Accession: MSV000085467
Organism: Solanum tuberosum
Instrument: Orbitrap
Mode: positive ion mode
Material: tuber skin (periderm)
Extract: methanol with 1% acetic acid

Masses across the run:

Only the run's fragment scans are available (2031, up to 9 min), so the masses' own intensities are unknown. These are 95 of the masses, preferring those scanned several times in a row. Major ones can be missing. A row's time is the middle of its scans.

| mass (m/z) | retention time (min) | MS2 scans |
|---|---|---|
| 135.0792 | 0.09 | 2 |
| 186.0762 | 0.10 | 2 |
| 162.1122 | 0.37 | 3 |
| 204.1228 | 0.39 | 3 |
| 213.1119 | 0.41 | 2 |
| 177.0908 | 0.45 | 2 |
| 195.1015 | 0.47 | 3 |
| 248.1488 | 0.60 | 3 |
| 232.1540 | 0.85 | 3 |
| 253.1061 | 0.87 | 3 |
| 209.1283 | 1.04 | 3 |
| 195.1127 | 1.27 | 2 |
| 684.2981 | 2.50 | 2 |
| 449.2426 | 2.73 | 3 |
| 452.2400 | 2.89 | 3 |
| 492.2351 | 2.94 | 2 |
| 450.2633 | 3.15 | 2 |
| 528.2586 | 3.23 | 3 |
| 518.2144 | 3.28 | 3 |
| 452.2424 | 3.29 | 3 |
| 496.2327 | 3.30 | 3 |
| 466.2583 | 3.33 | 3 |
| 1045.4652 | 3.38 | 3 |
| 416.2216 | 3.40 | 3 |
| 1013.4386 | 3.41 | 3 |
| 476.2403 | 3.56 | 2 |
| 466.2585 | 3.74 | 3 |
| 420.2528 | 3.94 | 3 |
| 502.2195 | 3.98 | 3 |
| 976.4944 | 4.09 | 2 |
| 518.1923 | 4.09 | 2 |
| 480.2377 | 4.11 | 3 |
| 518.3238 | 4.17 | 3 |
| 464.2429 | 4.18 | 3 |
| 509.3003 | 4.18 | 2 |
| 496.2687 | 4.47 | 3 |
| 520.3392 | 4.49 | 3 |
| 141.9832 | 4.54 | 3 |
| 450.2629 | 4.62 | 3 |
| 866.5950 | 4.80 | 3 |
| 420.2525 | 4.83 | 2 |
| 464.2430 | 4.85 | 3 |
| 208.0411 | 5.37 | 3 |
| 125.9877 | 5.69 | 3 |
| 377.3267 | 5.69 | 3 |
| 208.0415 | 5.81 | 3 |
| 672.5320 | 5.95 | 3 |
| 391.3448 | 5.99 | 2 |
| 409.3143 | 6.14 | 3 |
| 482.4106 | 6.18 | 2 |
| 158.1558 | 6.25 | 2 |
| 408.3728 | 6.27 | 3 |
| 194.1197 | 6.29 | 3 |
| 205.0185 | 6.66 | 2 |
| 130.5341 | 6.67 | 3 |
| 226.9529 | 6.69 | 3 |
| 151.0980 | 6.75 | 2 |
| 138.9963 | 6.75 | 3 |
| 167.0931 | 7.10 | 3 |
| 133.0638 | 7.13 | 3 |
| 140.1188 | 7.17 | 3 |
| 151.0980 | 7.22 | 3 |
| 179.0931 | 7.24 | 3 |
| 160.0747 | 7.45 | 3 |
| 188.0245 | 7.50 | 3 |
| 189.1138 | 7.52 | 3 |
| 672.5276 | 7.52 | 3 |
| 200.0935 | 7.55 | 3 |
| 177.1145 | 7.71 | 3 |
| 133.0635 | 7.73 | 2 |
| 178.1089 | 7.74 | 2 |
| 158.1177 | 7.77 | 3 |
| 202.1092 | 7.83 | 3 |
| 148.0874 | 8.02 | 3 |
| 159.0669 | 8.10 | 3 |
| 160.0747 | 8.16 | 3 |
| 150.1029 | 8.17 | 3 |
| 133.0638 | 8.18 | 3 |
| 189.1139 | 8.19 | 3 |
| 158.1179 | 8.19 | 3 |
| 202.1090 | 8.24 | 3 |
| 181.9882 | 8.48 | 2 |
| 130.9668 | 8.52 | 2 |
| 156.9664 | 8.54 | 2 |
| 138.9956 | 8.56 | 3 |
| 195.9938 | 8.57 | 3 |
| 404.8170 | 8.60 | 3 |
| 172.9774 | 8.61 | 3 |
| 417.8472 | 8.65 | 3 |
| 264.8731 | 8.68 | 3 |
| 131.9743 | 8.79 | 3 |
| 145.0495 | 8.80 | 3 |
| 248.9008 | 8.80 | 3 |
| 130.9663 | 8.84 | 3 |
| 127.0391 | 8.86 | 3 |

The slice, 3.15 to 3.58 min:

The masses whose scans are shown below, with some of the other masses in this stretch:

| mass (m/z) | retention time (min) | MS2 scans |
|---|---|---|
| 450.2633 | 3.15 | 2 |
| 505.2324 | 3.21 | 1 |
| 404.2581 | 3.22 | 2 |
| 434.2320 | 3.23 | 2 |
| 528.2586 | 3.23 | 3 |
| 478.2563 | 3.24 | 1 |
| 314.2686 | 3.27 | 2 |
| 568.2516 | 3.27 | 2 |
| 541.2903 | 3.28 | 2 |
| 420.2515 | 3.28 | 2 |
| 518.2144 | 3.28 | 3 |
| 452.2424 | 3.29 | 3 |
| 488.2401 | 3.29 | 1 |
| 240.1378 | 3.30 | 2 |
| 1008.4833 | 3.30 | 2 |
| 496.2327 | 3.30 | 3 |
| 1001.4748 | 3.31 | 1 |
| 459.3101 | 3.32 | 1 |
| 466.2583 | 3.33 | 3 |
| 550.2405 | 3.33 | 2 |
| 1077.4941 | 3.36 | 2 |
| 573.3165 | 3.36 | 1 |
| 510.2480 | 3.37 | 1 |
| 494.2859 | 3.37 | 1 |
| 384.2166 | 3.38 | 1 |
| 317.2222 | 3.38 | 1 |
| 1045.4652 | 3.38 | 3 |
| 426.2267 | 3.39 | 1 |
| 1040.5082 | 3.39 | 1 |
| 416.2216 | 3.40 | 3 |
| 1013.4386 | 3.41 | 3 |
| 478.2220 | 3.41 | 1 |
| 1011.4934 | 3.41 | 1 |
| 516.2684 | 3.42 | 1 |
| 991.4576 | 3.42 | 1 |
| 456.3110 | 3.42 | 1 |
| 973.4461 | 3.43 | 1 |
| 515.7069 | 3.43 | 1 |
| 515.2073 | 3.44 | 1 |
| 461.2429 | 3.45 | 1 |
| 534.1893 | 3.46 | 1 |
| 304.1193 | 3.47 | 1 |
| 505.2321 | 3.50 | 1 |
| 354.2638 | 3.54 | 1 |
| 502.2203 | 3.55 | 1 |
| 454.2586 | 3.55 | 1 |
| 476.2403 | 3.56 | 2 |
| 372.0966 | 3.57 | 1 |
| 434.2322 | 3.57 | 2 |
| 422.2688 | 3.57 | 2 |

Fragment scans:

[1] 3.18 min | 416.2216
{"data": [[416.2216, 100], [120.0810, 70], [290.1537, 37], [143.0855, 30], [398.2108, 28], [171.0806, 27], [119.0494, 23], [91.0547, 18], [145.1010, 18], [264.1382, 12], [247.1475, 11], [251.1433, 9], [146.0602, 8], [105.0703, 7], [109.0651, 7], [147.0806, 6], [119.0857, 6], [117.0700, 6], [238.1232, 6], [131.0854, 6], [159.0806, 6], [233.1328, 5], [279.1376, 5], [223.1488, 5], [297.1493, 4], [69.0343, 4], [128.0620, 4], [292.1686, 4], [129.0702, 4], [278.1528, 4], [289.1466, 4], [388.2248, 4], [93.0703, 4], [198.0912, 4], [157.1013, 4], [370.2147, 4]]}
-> Ion formula C27H30NO3+; adduct and structure open.
Peaks: 416.2216 C27H30NO3+ precursor; 398.2108 C27H28NO2+; 297.1493 C19H21O3+; 290.1537 C20H20NO+; 279.1376 C19H19O2+; 264.1382 C18H18NO+; 251.1433 C18H19O+; 238.1232 C16H16NO+; 233.1328 C18H17+; 223.1488 C17H19+; 198.0912 C13H12NO+; 171.0806 C12H11O+; 159.0806 C11H11O+; 157.1013 C12H13+; 147.0806 C10H11O+; 146.0602 C9H8NO+; 145.1010 C11H13+; 143.0855 C11H11+; 131.0854 C10H11+; 129.0702 C10H9+; 120.0810 C8H10N+; 119.0857 C9H11+; 119.0494 C8H7O+; 117.0700 C9H9+; 109.0651 C7H9O+; 105.0703 C8H9+; 93.0703 C7H9+; 91.0547 C7H7+; 69.0343 C4H5O+

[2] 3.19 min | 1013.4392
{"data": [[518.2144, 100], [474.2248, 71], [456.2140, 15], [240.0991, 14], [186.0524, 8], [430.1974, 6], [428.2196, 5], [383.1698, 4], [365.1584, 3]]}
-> Ion formula C56H66N2NaO14+; adduct and structure open.
Peaks: 456.2140 C27H31NNaO4+; 428.2196 C26H31NNaO3+; 240.0991 C13H15NNaO2+; 186.0524 C9H9NNaO2+

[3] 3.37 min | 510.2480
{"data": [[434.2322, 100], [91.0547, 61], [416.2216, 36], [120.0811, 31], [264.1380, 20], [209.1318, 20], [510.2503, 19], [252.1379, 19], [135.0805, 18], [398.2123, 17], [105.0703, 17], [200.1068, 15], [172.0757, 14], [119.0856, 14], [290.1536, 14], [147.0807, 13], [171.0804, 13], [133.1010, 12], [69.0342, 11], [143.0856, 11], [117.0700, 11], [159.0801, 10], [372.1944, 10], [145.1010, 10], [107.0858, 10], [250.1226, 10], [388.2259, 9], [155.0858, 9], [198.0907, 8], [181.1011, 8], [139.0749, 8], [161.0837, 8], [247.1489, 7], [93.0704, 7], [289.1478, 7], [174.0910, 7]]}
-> Ion formula C29H36NO7+; adduct and structure open.
Peaks: 510.2503 C29H36NO7+ precursor; 434.2322 C27H32NO4+; 416.2216 C27H30NO3+; 398.2123 C27H28NO2+; 290.1536 C20H20NO+; 264.1380 C18H18NO+; 252.1379 C17H18NO+; 250.1226 C17H16NO+; 247.1489 C19H19+; 200.1068 C13H14NO+; 181.1011 C14H13+; 174.0910 C11H12NO+; 172.0757 C11H10NO+; 171.0804 C12H11O+; 159.0801 C11H11O+; 155.0858 C12H11+; 147.0807 C10H11O+; 145.1010 C11H13+; 143.0856 C11H11+; 139.0749 C8H11O2+; 135.0805 C9H11O+; 133.1010 C10H13+; 120.0811 C8H10N+; 119.0856 C9H11+; 117.0700 C9H9+; 107.0858 C8H11+; 105.0703 C8H9+; 93.0704 C7H9+; 91.0547 C7H7+; 69.0342 C4H5O+

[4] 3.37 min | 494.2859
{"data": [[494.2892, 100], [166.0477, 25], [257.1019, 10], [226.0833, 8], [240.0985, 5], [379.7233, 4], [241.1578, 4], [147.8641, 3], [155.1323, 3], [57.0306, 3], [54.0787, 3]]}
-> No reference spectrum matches. Ranked ion formulas (unconfirmed): C25H40N3O7+ 0.13.

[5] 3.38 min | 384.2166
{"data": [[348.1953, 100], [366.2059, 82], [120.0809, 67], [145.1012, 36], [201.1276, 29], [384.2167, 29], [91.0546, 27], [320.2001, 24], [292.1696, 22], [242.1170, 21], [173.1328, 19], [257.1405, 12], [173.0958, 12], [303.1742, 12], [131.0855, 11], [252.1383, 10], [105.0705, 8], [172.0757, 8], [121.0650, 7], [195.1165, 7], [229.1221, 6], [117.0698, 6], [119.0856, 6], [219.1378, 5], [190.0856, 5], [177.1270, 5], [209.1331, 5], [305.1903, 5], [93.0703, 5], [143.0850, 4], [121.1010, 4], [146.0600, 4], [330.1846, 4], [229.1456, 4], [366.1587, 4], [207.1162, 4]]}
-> Ion formula C23H30NO4+; adduct and structure open.
Peaks: 384.2167 C23H30NO4+ precursor; 366.2059 C23H28NO3+; 348.1953 C23H26NO2+; 330.1846 C23H24NO+; 320.2001 C19H28O4+•; 305.1903 C22H25O+; 303.1742 C22H23O+; 292.1696 C20H22NO+; 252.1383 C17H18NO+; 229.1221 C15H17O2+; 219.1378 C14H19O2+; 209.1331 C16H17+; 201.1276 C14H17O+; 195.1165 C15H15+; 177.1270 C12H17O+; 173.1328 C13H17+; 173.0958 C12H13O+; 172.0757 C11H10NO+; 146.0600 C9H8NO+; 145.1012 C11H13+; 143.0850 C11H11+; 131.0855 C10H11+; 121.1010 C9H13+; 121.0650 C8H9O+; 120.0809 C8H10N+; 119.0856 C9H11+; 117.0698 C9H9+; 105.0705 C8H9+; 93.0703 C7H9+; 91.0546 C7H7+

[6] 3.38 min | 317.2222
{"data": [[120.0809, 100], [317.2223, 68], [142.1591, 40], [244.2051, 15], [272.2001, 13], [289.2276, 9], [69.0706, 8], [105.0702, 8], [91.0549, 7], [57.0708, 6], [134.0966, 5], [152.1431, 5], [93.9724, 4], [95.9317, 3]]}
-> [M+H]+ of C19H28N2O2; a weak lead is 3-benzyl-6-octylpiperazine-2,5-dione, CCCCCCCCC1NC(=O)C(Cc2ccccc2)NC1=O or something close to it. Likely class: Carboxylic acids and derivatives.
Peaks: 317.2223 C19H29N2O2+ precursor; 289.2276 C18H29N2O+; 152.1431 C10H18N+; 142.1591 C9H20N+; 134.0966 C9H12N+; 120.0809 C8H10N+; 105.0702 C8H9+; 91.0549 C7H7+; 69.0706 C5H9+; 57.0708 C4H9+

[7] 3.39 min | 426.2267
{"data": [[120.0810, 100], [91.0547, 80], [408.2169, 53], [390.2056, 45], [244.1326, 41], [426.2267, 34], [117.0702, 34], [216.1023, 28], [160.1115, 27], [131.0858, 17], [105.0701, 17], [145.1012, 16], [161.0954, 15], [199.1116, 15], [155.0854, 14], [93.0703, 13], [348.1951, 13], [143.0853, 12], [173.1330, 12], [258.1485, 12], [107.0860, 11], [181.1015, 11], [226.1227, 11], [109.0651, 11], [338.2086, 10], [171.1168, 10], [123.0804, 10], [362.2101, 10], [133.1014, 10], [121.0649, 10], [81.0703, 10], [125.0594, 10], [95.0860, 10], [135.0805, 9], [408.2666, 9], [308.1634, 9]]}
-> Ion formula C25H32NO5+; adduct and structure open. Likely class: Isoindoles and derivatives.
Peaks: 426.2267 C25H32NO5+ precursor; 408.2169 C25H30NO4+; 362.2101 C21H30O5+•; 348.1951 C20H28O5+•; 258.1485 C16H20NO2+; 226.1227 C15H16NO+; 216.1023 C13H14NO2+; 199.1116 C14H15O+; 181.1015 C14H13+; 173.1330 C13H17+; 171.1168 C13H15+; 160.1115 C11H14N+; 155.0854 C12H11+; 145.1012 C11H13+; 143.0853 C11H11+; 135.0805 C9H11O+; 133.1014 C10H13+; 131.0858 C10H11+; 125.0594 C7H9O2+; 123.0804 C8H11O+; 121.0649 C8H9O+; 120.0810 C8H10N+; 117.0702 C9H9+; 109.0651 C7H9O+; 107.0860 C8H11+; 105.0701 C8H9+; 95.0860 C7H11+; 93.0703 C7H9+; 91.0547 C7H7+; 81.0703 C6H9+

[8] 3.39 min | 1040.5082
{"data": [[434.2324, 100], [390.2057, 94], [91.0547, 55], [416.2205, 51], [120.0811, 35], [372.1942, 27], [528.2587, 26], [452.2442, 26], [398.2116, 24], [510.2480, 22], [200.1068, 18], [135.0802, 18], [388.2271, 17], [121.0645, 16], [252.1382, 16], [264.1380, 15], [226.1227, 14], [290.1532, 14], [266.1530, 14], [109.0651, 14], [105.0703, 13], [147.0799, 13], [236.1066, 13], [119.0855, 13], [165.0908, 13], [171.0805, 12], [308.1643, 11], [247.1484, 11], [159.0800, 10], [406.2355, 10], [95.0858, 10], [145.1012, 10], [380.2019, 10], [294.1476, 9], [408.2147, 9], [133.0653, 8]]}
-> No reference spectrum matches. No formula scored well. By mass alone: 145.1012 C11H13+, 120.0811 C8H10N+, 119.0855 C9H11+, 109.0651 C7H9O+, 105.0703 C8H9+, 95.0858 C7H11+, 91.0547 C7H7+. Often a marker: 120.0811 (phenylalanine immonium), 91.0547 (benzyl or tropylium); isomers are possible.

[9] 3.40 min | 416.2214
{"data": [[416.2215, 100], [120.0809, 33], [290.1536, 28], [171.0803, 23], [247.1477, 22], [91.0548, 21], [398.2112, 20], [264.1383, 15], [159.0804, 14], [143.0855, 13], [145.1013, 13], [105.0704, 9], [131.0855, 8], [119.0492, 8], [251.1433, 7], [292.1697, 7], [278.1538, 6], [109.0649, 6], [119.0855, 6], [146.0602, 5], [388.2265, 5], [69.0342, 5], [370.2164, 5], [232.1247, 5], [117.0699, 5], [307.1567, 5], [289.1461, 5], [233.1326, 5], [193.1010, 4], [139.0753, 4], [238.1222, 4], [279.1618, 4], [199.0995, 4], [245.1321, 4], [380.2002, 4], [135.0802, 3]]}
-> Ion formula C27H30NO3+; adduct and structure open.
Peaks: 416.2215 C27H30NO3+ precursor; 398.2112 C27H28NO2+; 388.2265 C26H30NO2+; 380.2002 C27H26NO+; 370.2164 C26H28NO+; 307.1567 C20H21NO2+•; 292.1697 C20H22NO+; 290.1536 C20H20NO+; 289.1461 C20H19NO+•; 279.1618 C19H21NO+•; 278.1538 C19H20NO+; 264.1383 C18H18NO+; 251.1433 C18H19O+; 247.1477 C19H19+; 245.1321 C19H17+; 238.1222 C16H16NO+; 233.1326 C18H17+; 232.1247 C18H16+•; 199.0995 C13H13NO+•; 193.1010 C15H13+; 171.0803 C12H11O+; 159.0804 C11H11O+; 146.0602 C9H8NO+; 145.1013 C11H13+; 143.0855 C11H11+; 139.0753 C8H11O2+; 135.0802 C9H11O+; 131.0855 C10H11+; 120.0809 C8H10N+; 119.0855 C9H11+; 119.0492 C8H7O+; 117.0699 C9H9+; 109.0649 C7H9O+; 105.0704 C8H9+; 91.0548 C7H7+; 69.0342 C4H5O+

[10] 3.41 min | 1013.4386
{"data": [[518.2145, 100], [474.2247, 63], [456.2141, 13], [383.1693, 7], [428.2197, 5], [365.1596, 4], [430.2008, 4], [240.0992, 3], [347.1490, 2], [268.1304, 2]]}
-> Ion formula C56H66N2NaO14+; adduct and structure open.
Peaks: 456.2141 C27H31NNaO4+; 428.2197 C26H31NNaO3+; 365.1596 C19H25O7+

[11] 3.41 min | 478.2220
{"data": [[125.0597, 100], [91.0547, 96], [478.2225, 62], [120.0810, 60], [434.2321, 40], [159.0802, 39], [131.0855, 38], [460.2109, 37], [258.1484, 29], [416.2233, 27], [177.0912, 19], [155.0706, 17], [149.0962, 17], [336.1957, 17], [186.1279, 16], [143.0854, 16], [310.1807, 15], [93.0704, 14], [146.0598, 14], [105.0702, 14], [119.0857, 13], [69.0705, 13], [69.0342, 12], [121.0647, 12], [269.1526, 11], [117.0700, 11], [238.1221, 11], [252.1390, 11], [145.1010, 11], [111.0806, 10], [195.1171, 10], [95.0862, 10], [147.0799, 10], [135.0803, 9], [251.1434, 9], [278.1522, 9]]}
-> Ion formula C28H32NO6+; adduct and structure open.
Peaks: 478.2225 C28H32NO6+ precursor; 434.2321 C27H32NO4+; 416.2233 C27H30NO3+; 336.1957 C22H26NO2+; 310.1807 C20H24NO2+; 258.1484 C16H20NO2+; 252.1390 C17H18NO+; 251.1434 C18H19O+; 195.1171 C15H15+; 186.1279 C13H16N+; 177.0912 C11H13O2+; 159.0802 C11H11O+; 155.0706 C8H11O3+; 149.0962 C10H13O+; 147.0799 C10H11O+; 146.0598 C9H8NO+; 145.1010 C11H13+; 143.0854 C11H11+; 135.0803 C9H11O+; 131.0855 C10H11+; 125.0597 C7H9O2+; 121.0647 C8H9O+; 120.0810 C8H10N+; 119.0857 C9H11+; 117.0700 C9H9+; 111.0806 C7H11O+; 105.0702 C8H9+; 95.0862 C7H11+; 93.0704 C7H9+; 91.0547 C7H7+; 69.0705 C5H9+; 69.0342 C4H5O+

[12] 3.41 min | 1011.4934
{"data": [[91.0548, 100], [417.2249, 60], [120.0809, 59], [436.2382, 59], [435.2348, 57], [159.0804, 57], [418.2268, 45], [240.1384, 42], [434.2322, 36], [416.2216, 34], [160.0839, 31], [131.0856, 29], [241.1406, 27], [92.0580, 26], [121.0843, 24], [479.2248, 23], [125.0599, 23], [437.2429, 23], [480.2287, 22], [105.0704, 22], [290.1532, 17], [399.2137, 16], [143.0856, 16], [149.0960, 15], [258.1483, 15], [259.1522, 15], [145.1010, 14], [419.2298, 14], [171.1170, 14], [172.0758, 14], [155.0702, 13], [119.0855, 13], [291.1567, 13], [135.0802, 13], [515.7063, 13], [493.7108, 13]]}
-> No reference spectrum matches. No formula scored well. By mass alone: 171.1170 C13H15+, 145.1010 C11H13+, 143.0856 C11H11+, 131.0856 C10H11+, 125.0599 C7H9O2+, 120.0809 C8H10N+, 119.0855 C9H11+, 105.0704 C8H9+, 91.0548 C7H7+. Often a marker: 120.0809 (phenylalanine immonium), 91.0548 (benzyl or tropylium); isomers are possible.

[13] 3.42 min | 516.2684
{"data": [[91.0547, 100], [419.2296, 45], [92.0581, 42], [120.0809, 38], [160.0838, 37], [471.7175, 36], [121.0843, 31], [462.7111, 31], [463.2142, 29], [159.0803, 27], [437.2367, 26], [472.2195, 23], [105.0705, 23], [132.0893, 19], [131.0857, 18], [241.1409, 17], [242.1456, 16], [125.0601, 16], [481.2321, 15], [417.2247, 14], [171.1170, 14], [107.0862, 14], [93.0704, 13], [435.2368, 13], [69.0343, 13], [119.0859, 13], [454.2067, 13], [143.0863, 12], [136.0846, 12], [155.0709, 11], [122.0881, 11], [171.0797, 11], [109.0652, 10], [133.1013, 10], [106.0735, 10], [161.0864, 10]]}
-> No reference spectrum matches. No formula scored well. Mass differences fit H2O + NH3 to 481.2321. By mass alone: 171.1170 C13H15+, 155.0709 C8H11O3+, 143.0863 C11H11+, 133.1013 C10H13+, 131.0857 C10H11+, 125.0601 C7H9O2+, 120.0809 C8H10N+, 119.0859 C9H11+, 109.0652 C7H9O+, 107.0862 C8H11+, 105.0705 C8H9+, 93.0704 C7H9+, 91.0547 C7H7+, 69.0343 C4H5O+. Often a marker: 120.0809 (phenylalanine immonium), 91.0547 (benzyl or tropylium); isomers are possible.

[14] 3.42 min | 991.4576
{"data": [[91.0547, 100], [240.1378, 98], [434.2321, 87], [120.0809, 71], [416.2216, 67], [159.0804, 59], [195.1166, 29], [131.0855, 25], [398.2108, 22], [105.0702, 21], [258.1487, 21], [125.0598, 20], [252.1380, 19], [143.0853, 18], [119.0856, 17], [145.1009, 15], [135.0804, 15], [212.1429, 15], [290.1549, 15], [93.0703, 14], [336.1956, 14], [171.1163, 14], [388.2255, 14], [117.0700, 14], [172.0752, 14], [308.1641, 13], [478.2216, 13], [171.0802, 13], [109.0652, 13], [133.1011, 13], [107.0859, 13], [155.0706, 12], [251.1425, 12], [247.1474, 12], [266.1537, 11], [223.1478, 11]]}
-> Likely Cytochalasine, CC1CC=CC2C3OC3(C)C(C)C3C(Cc4ccccc4)NC(=O)C23OC(=O)OC=CC(C)(O)C1=O or a close isomer (C28H33NO7, [2M+H]+). This ion alone may not settle the call.
Peaks: 434.2321 C27H32NO4+; 416.2216 C27H30NO3+; 398.2108 C27H28NO2+; 388.2255 C23H32O5+•; 336.1956 C22H26NO2+; 308.1641 C20H22NO2+; 290.1549 C20H20NO+; 266.1537 C18H20NO+; 258.1487 C16H20NO2+; 252.1380 C17H18NO+; 240.1378 C16H18NO+; 223.1478 C17H19+; 195.1166 C15H15+; 172.0752 C11H10NO+; 171.1163 C13H15+; 171.0802 C12H11O+; 159.0804 C11H11O+; 155.0706 C8H11O3+; 145.1009 C11H13+; 143.0853 C11H11+; 135.0804 C9H11O+; 133.1011 C10H13+; 131.0855 C10H11+; 125.0598 C7H9O2+; 120.0809 C8H10N+; 119.0856 C9H11+; 117.0700 C9H9+; 109.0652 C7H9O+; 107.0859 C8H11+; 105.0702 C8H9+; 93.0703 C7H9+; 91.0547 C7H7+

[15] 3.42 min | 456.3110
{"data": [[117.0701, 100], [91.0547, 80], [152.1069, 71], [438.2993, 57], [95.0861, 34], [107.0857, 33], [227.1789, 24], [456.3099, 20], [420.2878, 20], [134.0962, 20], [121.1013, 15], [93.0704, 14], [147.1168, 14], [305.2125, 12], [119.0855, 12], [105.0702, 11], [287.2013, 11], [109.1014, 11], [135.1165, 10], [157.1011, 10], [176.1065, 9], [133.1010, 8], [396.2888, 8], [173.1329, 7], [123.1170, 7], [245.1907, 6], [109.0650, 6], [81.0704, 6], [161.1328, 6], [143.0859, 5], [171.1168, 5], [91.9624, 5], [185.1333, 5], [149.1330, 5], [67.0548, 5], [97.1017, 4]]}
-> Ion formula C28H42NO4+; adduct and structure open.
Peaks: 456.3099 C28H42NO4+ precursor; 305.2125 C19H29O3+; 287.2013 C19H27O2+; 245.1907 C17H25O+; 185.1333 C14H17+; 176.1065 C11H14NO+; 173.1329 C13H17+; 171.1168 C13H15+; 161.1328 C12H17+; 157.1011 C12H13+; 152.1069 C9H14NO+; 149.1330 C11H17+; 147.1168 C11H15+; 143.0859 C11H11+; 135.1165 C10H15+; 134.0962 C9H12N+; 133.1010 C10H13+; 123.1170 C9H15+; 121.1013 C9H13+; 119.0855 C9H11+; 117.0701 C9H9+; 109.1014 C8H13+; 109.0650 C7H9O+; 107.0857 C8H11+; 105.0702 C8H9+; 97.1017 C7H13+; 95.0861 C7H11+; 93.0704 C7H9+; 91.0547 C7H7+; 81.0704 C6H9+; 67.0548 C5H7+

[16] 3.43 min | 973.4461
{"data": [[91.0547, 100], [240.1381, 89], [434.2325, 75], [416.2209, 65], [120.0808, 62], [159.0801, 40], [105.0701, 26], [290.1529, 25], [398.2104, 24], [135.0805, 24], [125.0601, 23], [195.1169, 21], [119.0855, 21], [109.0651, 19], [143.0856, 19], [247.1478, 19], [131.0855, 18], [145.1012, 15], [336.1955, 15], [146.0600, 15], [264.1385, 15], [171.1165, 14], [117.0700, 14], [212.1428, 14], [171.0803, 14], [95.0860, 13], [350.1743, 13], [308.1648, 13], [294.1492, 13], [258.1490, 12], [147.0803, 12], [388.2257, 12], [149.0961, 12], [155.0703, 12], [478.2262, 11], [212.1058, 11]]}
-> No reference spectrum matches. No formula scored well. By mass alone: 171.1165 C13H15+, 145.1012 C11H13+, 143.0856 C11H11+, 131.0855 C10H11+, 125.0601 C7H9O2+, 120.0808 C8H10N+, 119.0855 C9H11+, 117.0700 C9H9+, 109.0651 C7H9O+, 105.0701 C8H9+, 95.0860 C7H11+, 91.0547 C7H7+. Often a marker: 120.0808 (phenylalanine immonium), 91.0547 (benzyl or tropylium); isomers are possible.

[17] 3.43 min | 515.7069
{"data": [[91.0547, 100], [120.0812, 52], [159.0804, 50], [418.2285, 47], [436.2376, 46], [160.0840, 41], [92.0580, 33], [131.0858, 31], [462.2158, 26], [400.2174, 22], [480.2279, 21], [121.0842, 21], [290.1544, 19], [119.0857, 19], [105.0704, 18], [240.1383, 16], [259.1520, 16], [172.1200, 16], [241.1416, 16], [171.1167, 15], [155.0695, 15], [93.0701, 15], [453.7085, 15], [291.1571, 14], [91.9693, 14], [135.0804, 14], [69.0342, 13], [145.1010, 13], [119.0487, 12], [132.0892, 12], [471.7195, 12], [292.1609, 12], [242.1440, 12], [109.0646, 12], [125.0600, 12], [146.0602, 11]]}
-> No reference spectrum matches. No formula scored well. Mass differences fit CO2 to 471.7195. By mass alone: 171.1167 C13H15+, 145.1010 C11H13+, 131.0858 C10H11+, 125.0600 C7H9O2+, 120.0812 C8H10N+, 119.0857 C9H11+, 105.0704 C8H9+, 93.0701 C7H9+, 91.0547 C7H7+, 69.0342 C4H5O+. Often a marker: 120.0812 (phenylalanine immonium), 91.0547 (benzyl or tropylium); isomers are possible.

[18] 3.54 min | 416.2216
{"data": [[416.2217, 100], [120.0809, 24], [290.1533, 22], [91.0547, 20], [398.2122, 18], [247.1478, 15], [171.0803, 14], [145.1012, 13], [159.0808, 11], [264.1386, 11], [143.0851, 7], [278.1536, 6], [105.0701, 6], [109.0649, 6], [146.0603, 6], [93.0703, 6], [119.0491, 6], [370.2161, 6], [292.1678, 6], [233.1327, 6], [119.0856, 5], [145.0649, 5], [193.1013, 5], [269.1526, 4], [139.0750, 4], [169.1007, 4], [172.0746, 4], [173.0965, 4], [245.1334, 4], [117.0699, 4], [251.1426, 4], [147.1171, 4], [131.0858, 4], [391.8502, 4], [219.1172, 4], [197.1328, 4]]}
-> Ion formula C27H30NO3+; adduct and structure open.
Peaks: 416.2217 C27H30NO3+ precursor; 398.2122 C27H28NO2+; 370.2161 C26H28NO+; 278.1536 C19H20NO+; 264.1386 C18H18NO+; 251.1426 C18H19O+; 247.1478 C19H19+; 245.1334 C19H17+; 233.1327 C18H17+; 219.1172 C17H15+; 197.1328 C15H17+; 193.1013 C15H13+; 173.0965 C12H13O+; 171.0803 C12H11O+; 169.1007 C13H13+; 159.0808 C11H11O+; 147.1171 C11H15+; 146.0603 C9H8NO+; 145.1012 C11H13+; 145.0649 C10H9O+; 143.0851 C11H11+; 139.0750 C8H11O2+; 131.0858 C10H11+; 120.0809 C8H10N+; 119.0856 C9H11+; 119.0491 C8H7O+; 117.0699 C9H9+; 109.0649 C7H9O+; 105.0701 C8H9+; 93.0703 C7H9+; 91.0547 C7H7+

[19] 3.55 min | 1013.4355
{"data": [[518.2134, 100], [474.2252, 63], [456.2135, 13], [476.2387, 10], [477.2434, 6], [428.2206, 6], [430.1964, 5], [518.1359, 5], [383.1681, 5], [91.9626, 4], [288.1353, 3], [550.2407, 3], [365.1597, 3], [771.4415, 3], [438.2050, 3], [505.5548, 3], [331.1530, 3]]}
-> Appears at about the same time as scan 14, and the two masses fit one molecule, C28H33NO7, as [2M+H]+ there and [2M+Na]+ here. So this ion is probably C56H66N2NaO14+.
Peaks: 518.2134 C37H28NO2+; 518.1359 C33H21NNaO4+; 476.2387 C36H30N+; 474.2252 C27H33NNaO5+; 428.2206 C26H31NNaO3+

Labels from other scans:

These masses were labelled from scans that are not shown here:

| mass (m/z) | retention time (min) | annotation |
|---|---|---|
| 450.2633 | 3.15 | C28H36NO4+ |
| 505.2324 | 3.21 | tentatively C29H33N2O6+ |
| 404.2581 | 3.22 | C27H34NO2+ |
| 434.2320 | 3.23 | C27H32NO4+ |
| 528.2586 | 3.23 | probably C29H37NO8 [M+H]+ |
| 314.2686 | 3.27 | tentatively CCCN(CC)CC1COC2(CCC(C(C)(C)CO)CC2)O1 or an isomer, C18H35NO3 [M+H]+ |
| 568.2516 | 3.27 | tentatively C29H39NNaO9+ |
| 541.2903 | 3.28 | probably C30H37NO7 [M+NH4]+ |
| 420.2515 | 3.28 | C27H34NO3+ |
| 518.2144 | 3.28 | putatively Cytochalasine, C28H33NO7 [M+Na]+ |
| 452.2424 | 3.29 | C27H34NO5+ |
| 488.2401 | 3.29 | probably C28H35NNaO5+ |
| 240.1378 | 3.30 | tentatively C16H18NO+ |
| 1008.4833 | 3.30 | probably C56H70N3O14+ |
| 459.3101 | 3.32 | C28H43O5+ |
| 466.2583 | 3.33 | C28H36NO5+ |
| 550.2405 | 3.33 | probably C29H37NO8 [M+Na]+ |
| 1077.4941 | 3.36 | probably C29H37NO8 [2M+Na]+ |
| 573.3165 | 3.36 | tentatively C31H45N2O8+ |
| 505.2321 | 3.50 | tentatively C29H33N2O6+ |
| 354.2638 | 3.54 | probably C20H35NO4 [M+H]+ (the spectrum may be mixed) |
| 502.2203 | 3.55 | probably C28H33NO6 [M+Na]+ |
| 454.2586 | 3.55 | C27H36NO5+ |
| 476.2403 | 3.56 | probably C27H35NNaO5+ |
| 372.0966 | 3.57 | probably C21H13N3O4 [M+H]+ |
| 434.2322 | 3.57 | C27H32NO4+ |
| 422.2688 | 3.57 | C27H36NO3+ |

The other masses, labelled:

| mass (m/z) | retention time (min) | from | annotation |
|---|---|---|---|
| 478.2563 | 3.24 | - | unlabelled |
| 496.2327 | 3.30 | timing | probably [M+H]+ of the molecule that gives 518.2144 (putatively Cytochalasine) |
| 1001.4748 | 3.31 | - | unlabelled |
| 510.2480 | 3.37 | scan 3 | C29H36NO7+ |
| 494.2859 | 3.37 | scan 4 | unlabelled |
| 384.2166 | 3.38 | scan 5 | C23H30NO4+ |
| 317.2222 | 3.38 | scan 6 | tentatively 3-benzyl-6-octylpiperazine-2,5-dione or an isomer, C19H28N2O2 [M+H]+ |
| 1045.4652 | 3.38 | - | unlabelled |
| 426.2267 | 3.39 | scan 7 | C25H32NO5+ |
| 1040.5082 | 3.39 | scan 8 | unlabelled |
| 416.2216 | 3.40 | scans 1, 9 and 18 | C27H30NO3+ |
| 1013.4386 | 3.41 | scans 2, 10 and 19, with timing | probably [2M+Na]+ of the molecule that gives 991.4576 (likely Cytochalasine or an isomer) |
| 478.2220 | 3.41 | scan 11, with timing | probably [M+H-H2O]+ of the molecule that gives 991.4576 (likely Cytochalasine or an isomer) |
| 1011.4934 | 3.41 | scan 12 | unlabelled |
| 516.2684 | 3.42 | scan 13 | unlabelled |
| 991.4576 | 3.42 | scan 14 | likely Cytochalasine or an isomer, C28H33NO7 [2M+H]+ |
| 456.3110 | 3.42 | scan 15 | C28H42NO4+ |
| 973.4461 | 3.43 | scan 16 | unlabelled |
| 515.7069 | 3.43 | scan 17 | unlabelled |
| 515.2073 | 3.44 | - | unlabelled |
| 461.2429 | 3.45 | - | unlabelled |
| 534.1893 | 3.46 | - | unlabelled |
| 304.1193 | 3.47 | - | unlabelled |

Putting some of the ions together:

- At 3.28 min, 2 masses probably come from one molecule, putatively Cytochalasine (C28H33NO7): 518.2144 [M+Na]+ and 496.2327 [M+H]+.
- At 3.42 min, 3 masses probably come from one molecule, likely Cytochalasine or an isomer (C28H33NO7): 991.4576 [2M+H]+, 478.2220 [M+H-H2O]+ and 1013.4386 [2M+Na]+.